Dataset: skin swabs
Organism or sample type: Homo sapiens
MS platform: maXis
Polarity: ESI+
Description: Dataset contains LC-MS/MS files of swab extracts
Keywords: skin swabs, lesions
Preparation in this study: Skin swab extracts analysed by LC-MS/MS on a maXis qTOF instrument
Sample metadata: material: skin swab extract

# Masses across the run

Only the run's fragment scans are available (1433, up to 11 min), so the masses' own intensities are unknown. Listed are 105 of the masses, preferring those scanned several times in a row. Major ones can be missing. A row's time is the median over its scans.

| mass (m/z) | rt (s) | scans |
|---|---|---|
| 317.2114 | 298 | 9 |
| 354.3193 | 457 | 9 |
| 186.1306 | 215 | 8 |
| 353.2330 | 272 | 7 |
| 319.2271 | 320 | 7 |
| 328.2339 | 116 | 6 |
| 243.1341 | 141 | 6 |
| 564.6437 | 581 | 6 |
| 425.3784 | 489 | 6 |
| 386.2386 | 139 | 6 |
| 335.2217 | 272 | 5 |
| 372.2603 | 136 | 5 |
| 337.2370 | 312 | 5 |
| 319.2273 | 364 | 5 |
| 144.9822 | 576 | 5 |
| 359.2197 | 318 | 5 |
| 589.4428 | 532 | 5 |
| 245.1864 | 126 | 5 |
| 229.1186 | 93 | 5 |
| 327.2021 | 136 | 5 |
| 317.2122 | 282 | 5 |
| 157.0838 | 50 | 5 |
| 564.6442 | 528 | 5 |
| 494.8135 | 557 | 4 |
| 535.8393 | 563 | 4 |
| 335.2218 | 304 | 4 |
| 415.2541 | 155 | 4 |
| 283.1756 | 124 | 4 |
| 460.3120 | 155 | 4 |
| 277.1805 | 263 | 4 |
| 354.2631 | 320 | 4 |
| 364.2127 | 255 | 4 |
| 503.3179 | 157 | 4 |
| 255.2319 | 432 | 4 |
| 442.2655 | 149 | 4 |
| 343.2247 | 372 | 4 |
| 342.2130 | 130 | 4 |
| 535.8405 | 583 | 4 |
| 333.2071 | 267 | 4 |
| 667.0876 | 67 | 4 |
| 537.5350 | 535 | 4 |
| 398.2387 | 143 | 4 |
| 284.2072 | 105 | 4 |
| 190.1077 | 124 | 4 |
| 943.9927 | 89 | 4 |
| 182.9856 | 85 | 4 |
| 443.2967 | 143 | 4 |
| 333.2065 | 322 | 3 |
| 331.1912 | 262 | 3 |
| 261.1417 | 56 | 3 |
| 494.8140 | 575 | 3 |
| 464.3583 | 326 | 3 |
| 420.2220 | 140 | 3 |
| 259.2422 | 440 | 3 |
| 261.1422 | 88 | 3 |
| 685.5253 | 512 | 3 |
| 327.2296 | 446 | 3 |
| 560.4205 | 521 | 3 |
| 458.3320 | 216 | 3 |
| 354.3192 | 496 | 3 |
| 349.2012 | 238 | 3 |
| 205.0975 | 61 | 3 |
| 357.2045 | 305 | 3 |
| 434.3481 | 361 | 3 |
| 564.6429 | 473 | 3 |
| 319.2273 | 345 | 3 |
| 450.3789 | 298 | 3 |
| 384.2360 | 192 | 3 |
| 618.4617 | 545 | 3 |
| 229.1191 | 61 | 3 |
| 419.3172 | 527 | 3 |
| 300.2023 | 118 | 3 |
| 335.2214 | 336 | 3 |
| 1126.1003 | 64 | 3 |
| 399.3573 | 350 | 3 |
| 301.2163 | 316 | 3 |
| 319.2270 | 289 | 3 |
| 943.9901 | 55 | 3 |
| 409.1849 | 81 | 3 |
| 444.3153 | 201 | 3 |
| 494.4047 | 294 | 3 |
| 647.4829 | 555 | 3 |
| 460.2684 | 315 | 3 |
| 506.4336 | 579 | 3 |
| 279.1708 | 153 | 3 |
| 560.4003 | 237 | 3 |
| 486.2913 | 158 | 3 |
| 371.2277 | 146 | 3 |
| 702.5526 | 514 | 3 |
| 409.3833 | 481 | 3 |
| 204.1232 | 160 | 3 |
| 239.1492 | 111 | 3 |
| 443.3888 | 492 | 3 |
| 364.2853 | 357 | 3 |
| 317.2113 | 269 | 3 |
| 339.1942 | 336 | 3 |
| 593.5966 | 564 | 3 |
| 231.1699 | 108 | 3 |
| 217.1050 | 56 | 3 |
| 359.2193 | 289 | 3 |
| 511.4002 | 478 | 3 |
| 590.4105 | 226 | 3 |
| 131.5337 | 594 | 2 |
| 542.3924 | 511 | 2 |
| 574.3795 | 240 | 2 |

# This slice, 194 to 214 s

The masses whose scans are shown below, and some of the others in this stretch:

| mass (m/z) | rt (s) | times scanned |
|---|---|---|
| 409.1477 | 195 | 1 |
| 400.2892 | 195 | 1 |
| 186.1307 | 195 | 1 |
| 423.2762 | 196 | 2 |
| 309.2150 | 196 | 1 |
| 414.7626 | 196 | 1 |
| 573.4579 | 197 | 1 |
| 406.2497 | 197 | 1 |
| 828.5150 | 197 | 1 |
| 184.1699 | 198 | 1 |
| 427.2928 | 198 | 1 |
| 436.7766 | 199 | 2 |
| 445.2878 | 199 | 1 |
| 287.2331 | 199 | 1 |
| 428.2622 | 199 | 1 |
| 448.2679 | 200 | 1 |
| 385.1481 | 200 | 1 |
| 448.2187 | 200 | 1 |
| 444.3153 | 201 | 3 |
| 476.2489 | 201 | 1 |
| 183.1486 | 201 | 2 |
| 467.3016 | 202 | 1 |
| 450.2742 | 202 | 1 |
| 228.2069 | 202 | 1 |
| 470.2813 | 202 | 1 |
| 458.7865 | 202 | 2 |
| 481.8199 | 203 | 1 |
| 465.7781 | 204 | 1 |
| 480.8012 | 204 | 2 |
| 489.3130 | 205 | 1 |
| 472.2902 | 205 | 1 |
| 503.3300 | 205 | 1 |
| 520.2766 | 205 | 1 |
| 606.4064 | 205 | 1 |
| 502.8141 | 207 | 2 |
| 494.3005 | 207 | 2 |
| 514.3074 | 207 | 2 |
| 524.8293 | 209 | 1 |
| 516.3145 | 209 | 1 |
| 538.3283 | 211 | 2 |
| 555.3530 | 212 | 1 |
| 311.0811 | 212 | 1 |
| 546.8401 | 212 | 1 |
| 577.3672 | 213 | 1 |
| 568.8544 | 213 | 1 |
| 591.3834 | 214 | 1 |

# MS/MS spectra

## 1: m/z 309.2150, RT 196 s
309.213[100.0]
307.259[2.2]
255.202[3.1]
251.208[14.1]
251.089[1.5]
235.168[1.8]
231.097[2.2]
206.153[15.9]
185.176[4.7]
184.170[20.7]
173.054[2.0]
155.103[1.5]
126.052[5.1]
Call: Tentatively carboxymethyl-dimethyl-[3-(octanoylamino)propyl]azanium, CCCCCCCC(=O)NCCC[N+](C)(C)CC(=O)[O-] (C15H30N2O3, [M+Na]+). (p = 0.69).
Assigned peaks: 126.052: C4H9NNaO2+; 155.103: C7H16NaO2+; 184.170: C11H22NO+; 251.208: C13H28N2NaO+; 255.202: C12H28N2NaO2+; 309.213: C15H30N2NaO3+ (precursor)
Structure candidates for C15H30N2O3 [M+Na]+, most likely first: carboxymethyl-dimethyl-[3-(octanoylamino)propyl]azanium, CCCCCCCC(=O)NCCC[N+](C)(C)CC(=O)[O-]: 69%; none of these: 31%

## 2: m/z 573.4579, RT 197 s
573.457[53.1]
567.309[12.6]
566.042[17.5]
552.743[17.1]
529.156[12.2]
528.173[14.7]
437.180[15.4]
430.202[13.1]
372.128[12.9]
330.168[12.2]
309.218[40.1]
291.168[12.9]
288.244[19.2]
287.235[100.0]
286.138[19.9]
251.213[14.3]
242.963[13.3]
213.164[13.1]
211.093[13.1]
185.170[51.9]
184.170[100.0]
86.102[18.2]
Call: Elutes with scan 1, and together they fit one molecule, C15H30N2O3, as [M+Na]+ there and [2M+H]+ here. Tentatively carboxymethyl-dimethyl-[3-(octanoylamino)propyl]azanium, CCCCCCCC(=O)NCCC[N+](C)(C)CC(=O)[O-] (C15H30N2O3, [2M+H]+). Another ion of the same compound would help confirm this. (p = 0.61).
Assigned peaks: 184.170: C11H22NO+; 211.093: C6H15N2O6+; 213.164: C16H21+; 251.213: C15H27N2O+; 286.138: C12H20N3O5+; 288.244: C18H30N3+; 573.457: C30H61N4O6+ (precursor)

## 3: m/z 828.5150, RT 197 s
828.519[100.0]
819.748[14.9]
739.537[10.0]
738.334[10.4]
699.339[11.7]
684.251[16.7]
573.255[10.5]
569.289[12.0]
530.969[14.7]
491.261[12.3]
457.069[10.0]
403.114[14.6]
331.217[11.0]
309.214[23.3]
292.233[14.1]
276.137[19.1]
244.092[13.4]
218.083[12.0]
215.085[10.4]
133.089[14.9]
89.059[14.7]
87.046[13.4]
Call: Ion formula probably C36H78NO19+. A better scan would help confirm this. (p = 0.74).
Assigned peaks: 87.046: C4H7O2+; 89.059: C4H9O2+; 215.085: C17H11+; 218.083: C12H12NO3+; 276.137: C19H18NO+; 828.519: C36H78NO19+ (precursor)

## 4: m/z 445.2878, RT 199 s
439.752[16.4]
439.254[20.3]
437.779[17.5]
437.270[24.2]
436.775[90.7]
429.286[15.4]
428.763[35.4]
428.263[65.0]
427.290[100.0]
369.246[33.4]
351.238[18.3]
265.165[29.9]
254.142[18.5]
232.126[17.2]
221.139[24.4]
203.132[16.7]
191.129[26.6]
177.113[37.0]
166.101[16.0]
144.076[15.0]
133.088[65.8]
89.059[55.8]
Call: Losses from the precursor: NH3 to 428.263. Fragments with one fitting formula: 89.059 C4H9O2+. Often a marker: 89.059 (polyethylene glycol unit); isomers are possible. No formula scored well. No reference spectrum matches.

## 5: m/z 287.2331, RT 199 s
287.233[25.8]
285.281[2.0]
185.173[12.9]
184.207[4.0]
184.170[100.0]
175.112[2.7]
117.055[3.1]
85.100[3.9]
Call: Appears at about the same time as scan 1, and together they fit one molecule, C15H30N2O3, as [M+Na]+ there and [M+H]+ here. Likely carboxymethyl-dimethyl-[3-(octanoylamino)propyl]azanium, CCCCCCCC(=O)NCCC[N+](C)(C)CC(=O)[O-] (C15H30N2O3, [M+H]+). (p = 0.80).
Assigned peaks: 184.170: C11H22NO+ from *CCCNC(=O)CCCCCCC; 184.207: C12H26N+; 287.233: C15H31N2O3+ (precursor)
Structure candidates for C15H30N2O3 [M+H]+, most likely first: carboxymethyl-dimethyl-[3-(octanoylamino)propyl]azanium, CCCCCCCC(=O)NCCC[N+](C)(C)CC(=O)[O-]: 80%; none of these: 20%

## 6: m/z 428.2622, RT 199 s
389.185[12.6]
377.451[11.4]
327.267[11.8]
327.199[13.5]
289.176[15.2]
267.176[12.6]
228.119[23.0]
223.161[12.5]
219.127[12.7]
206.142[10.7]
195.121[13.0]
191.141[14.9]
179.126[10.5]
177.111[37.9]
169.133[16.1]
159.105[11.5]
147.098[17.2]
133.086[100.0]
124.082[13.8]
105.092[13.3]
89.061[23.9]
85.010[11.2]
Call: Fragments with one fitting formula: 105.092 C5H13O2+, 89.061 C4H9O2+. Often a marker: 89.061 (polyethylene glycol unit); isomers are possible. No formula scored well. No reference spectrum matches.

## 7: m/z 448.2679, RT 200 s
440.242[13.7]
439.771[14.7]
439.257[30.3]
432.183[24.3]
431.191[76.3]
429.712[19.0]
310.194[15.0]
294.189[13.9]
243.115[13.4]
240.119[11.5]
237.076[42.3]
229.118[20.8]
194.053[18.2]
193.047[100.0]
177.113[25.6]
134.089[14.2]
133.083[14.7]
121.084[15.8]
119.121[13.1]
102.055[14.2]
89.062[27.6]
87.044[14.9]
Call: Fragments with one fitting formula: 121.084 C5H13O3+, 102.055 C4H8NO2+, 87.044 C4H7O2+. No formula scored well. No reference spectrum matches.

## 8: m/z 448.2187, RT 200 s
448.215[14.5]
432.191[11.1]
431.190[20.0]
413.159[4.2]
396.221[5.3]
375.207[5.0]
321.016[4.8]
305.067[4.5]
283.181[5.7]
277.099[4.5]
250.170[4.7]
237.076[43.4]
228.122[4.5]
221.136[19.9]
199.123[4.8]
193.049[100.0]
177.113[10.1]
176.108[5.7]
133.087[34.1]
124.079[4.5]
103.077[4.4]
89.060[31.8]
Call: Ion formula probably C20H34NO10+. (p = 0.64).
Assigned peaks: 89.060: C4H9O2+; 103.077: C5H11O2+; 133.087: C6H13O3+; 176.108: C11H14NO+; 177.113: C8H17O4+; 193.049: C10H9O4+; 221.136: C10H21O5+; 228.122: C11H18NO4+; 237.076: C12H13O5+; 431.190: C20H31O10+; 432.191: C19H30NO10+; 448.215: C20H34NO10+ (precursor)

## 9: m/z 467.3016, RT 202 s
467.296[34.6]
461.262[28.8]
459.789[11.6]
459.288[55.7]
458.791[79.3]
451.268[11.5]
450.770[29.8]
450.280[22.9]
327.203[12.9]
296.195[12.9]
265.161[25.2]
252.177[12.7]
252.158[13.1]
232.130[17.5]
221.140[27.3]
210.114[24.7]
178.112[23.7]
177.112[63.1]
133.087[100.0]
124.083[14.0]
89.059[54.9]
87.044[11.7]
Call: Fragments with one fitting formula: 89.059 C4H9O2+, 87.044 C4H7O2+. Often a marker: 89.059 (polyethylene glycol unit); isomers are possible. No formula scored well. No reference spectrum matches.

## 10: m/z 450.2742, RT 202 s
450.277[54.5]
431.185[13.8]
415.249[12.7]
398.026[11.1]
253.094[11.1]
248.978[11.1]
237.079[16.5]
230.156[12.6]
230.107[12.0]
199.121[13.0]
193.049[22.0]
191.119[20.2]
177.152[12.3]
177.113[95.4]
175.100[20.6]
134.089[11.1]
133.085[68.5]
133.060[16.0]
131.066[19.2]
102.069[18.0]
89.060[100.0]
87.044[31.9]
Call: Fragments with one fitting formula: 89.060 C4H9O2+, 87.044 C4H7O2+. Often a marker: 89.060 (polyethylene glycol unit); isomers are possible. No formula scored well. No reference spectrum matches.

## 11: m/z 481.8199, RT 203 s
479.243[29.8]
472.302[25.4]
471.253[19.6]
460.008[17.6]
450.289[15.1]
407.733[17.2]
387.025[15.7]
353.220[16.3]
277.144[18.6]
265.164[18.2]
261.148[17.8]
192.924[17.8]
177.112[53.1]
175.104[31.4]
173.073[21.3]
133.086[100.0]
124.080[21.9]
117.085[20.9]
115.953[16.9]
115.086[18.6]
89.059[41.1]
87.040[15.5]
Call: Fragments with one fitting formula: 115.086 C5H11N2O+, 89.059 C4H9O2+. Often a marker: 89.059 (polyethylene glycol unit); isomers are possible. No formula scored well. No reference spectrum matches.

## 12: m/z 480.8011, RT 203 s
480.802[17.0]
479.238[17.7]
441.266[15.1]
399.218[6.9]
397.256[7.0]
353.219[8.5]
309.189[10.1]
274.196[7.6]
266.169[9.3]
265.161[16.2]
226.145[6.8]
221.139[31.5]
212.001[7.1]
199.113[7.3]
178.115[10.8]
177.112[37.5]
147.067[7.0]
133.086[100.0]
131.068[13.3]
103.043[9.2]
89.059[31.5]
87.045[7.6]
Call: Fragments with one fitting formula: 89.059 C4H9O2+, 87.045 C4H7O2+. Often a marker: 89.059 (polyethylene glycol unit); isomers are possible. No formula scored well. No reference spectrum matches.

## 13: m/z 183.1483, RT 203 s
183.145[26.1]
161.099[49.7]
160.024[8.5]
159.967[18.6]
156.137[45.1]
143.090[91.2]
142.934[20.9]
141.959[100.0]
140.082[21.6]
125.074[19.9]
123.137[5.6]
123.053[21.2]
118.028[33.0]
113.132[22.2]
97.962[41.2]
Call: Ion formula C10H19N2O+; adduct and structure open. A better scan would help confirm this. Much of the strong signal is not assigned to this ion.

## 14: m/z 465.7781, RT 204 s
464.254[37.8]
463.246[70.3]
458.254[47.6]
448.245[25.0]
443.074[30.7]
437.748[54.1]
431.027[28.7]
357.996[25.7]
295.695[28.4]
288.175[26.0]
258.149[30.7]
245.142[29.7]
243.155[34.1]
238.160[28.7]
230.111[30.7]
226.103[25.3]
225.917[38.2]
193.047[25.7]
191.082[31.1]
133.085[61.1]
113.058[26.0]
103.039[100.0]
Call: Losses from the precursor: C2H4 to 437.748. No formula scored well. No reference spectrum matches.

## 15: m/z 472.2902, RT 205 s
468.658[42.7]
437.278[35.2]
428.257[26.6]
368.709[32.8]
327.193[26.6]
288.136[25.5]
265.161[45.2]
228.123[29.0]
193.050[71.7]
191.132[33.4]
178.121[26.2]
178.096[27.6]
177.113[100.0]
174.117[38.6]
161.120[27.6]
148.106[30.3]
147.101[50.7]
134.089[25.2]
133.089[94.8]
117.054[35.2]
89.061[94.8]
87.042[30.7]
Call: Fragments with one fitting formula: 89.061 C4H9O2+, 87.042 C4H7O2+. Often a marker: 89.061 (polyethylene glycol unit); isomers are possible. No formula scored well. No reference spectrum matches.

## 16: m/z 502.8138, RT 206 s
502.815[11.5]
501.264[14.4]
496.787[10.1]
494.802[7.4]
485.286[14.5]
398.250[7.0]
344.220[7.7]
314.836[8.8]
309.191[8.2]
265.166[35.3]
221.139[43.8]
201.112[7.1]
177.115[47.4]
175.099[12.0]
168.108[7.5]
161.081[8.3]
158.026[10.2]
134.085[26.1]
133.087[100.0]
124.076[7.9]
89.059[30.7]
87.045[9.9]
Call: Fragments with one fitting formula: 89.059 C4H9O2+, 87.045 C4H7O2+. Often a marker: 89.059 (polyethylene glycol unit); isomers are possible. No formula scored well. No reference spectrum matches.

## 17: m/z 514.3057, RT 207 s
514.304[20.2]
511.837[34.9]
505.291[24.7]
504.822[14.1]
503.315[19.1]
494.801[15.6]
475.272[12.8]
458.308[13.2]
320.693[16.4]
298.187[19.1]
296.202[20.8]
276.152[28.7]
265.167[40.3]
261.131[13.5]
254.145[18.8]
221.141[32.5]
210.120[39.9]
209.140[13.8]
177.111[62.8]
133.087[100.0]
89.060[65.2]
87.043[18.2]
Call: Fragments with one fitting formula: 89.060 C4H9O2+, 87.043 C4H7O2+. Often a marker: 89.060 (polyethylene glycol unit); isomers are possible. No formula scored well. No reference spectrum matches.

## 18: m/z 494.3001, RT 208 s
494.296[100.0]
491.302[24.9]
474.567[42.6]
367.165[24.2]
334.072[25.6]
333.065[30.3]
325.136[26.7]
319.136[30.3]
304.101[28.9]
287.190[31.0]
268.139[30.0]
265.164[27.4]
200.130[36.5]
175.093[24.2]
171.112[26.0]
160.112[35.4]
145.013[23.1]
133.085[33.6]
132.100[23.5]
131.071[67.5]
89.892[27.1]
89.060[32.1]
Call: Fragments with one fitting formula: 89.060 C4H9O2+. Often a marker: 89.060 (polyethylene glycol unit); isomers are possible. No formula scored well. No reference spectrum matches.

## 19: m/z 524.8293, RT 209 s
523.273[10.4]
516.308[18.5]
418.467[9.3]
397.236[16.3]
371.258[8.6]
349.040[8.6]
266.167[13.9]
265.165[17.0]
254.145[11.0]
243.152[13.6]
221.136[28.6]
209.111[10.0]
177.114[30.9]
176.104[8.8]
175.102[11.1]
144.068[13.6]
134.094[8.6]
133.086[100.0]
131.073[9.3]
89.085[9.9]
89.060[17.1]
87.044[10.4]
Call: Fragments with one fitting formula: 89.060 C4H9O2+, 87.044 C4H7O2+. Often a marker: 89.060 (polyethylene glycol unit); isomers are possible. No formula scored well. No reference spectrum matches.

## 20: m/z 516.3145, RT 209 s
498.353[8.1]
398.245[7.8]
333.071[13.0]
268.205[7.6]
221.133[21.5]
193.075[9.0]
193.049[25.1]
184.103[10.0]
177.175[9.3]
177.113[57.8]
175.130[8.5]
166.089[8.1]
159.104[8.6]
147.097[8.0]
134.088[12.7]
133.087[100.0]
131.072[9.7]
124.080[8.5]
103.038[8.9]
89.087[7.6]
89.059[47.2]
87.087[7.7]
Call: Fragments with one fitting formula: 103.038 C4H7O3+, 89.059 C4H9O2+. Often a marker: 89.059 (polyethylene glycol unit); isomers are possible. No formula scored well. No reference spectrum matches.

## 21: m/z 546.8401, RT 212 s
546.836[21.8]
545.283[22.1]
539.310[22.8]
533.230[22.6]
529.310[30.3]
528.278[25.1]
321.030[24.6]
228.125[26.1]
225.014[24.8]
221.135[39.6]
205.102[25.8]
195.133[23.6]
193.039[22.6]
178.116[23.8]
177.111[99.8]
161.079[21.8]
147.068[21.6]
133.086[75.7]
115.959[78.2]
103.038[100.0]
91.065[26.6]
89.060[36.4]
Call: Fragments with one fitting formula: 103.038 C4H7O3+, 89.060 C4H9O2+. Often a marker: 89.060 (polyethylene glycol unit); isomers are possible. No formula scored well. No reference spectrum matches.

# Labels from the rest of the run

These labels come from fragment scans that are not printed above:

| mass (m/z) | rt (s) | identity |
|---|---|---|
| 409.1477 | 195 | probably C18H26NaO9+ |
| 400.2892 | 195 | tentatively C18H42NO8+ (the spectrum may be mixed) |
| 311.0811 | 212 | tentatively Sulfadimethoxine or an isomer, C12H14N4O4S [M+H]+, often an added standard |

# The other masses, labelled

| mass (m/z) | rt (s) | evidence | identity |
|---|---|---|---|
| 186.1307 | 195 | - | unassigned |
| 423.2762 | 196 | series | probably a PEG-type polymer or detergent, one of a series with steps of C2H4O |
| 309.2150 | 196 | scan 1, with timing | probably [M+Na]+ of the molecule that gives 287.2331 (C15H30N2O3), usually a lab contaminant |
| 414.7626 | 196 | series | probably a PEG-type polymer or detergent, one of a series with steps of C2H4O |
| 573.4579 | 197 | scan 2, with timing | probably [2M+H]+ of the molecule that gives 287.2331 (C15H30N2O3), usually a lab contaminant |
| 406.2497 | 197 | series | probably a PEG-type polymer or detergent, one of a series with steps of C2H4O |
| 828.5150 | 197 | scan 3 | tentatively C36H78NO19+, in a PEG-type series, so probably a contaminant |
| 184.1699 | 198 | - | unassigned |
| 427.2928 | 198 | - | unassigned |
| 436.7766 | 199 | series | probably a PEG-type polymer or detergent, one of a series with steps of C2H4O |
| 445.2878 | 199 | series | probably a PEG-type polymer or detergent, one of a series with steps of C2H4O |
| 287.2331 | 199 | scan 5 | likely carboxymethyl-dimethyl-[3-(octanoylamino)propyl]azanium, C15H30N2O3 [M+H]+, usually a lab contaminant |
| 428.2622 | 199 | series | probably a PEG-type polymer or detergent, one of a series with steps of C2H4O |
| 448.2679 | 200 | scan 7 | unassigned |
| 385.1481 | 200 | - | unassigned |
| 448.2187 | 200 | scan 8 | tentatively C20H34NO10+ |
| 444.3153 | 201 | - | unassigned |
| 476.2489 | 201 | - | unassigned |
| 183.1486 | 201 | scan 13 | probably C10H19N2O+ (the spectrum may be mixed) |
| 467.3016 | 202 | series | probably a PEG-type polymer or detergent, one of a series with steps of C2H4O |
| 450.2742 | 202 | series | probably a PEG-type polymer or detergent, one of a series with steps of C2H4O |
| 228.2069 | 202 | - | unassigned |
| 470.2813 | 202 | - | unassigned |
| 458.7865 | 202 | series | probably a PEG-type polymer or detergent, one of a series with steps of C2H4O |
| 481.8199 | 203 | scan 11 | unassigned |
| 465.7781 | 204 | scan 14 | unassigned |
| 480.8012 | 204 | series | probably a PEG-type polymer or detergent, one of a series with steps of C2H4O |
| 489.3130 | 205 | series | probably a PEG-type polymer or detergent, one of a series with steps of C2H4O |
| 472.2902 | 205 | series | probably a PEG-type polymer or detergent, one of a series with steps of C2H4O |
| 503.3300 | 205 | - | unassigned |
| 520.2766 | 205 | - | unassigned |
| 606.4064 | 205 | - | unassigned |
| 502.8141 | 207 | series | probably a PEG-type polymer or detergent, one of a series with steps of C2H4O |
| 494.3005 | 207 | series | probably a PEG-type polymer or detergent, one of a series with steps of C2H4O |
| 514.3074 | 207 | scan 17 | unassigned |
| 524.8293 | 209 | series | probably a PEG-type polymer or detergent, one of a series with steps of C2H4O |
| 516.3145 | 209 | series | probably a PEG-type polymer or detergent, one of a series with steps of C2H4O |
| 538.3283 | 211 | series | probably a PEG-type polymer or detergent, one of a series with steps of C2H4O |
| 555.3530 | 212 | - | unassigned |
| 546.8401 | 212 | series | probably a PEG-type polymer or detergent, one of a series with steps of C2H4O |
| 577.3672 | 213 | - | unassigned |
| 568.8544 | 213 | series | probably a PEG-type polymer or detergent, one of a series with steps of C2H4O |
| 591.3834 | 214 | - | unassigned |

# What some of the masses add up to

- At 199 s, 3 masses probably come from one molecule, likely carboxymethyl-dimethyl-[3-(octanoylamino)propyl]azanium (C15H30N2O3), usually a lab contaminant: 287.2331 [M+H]+, 309.2150 [M+Na]+ and 573.4579 [2M+H]+.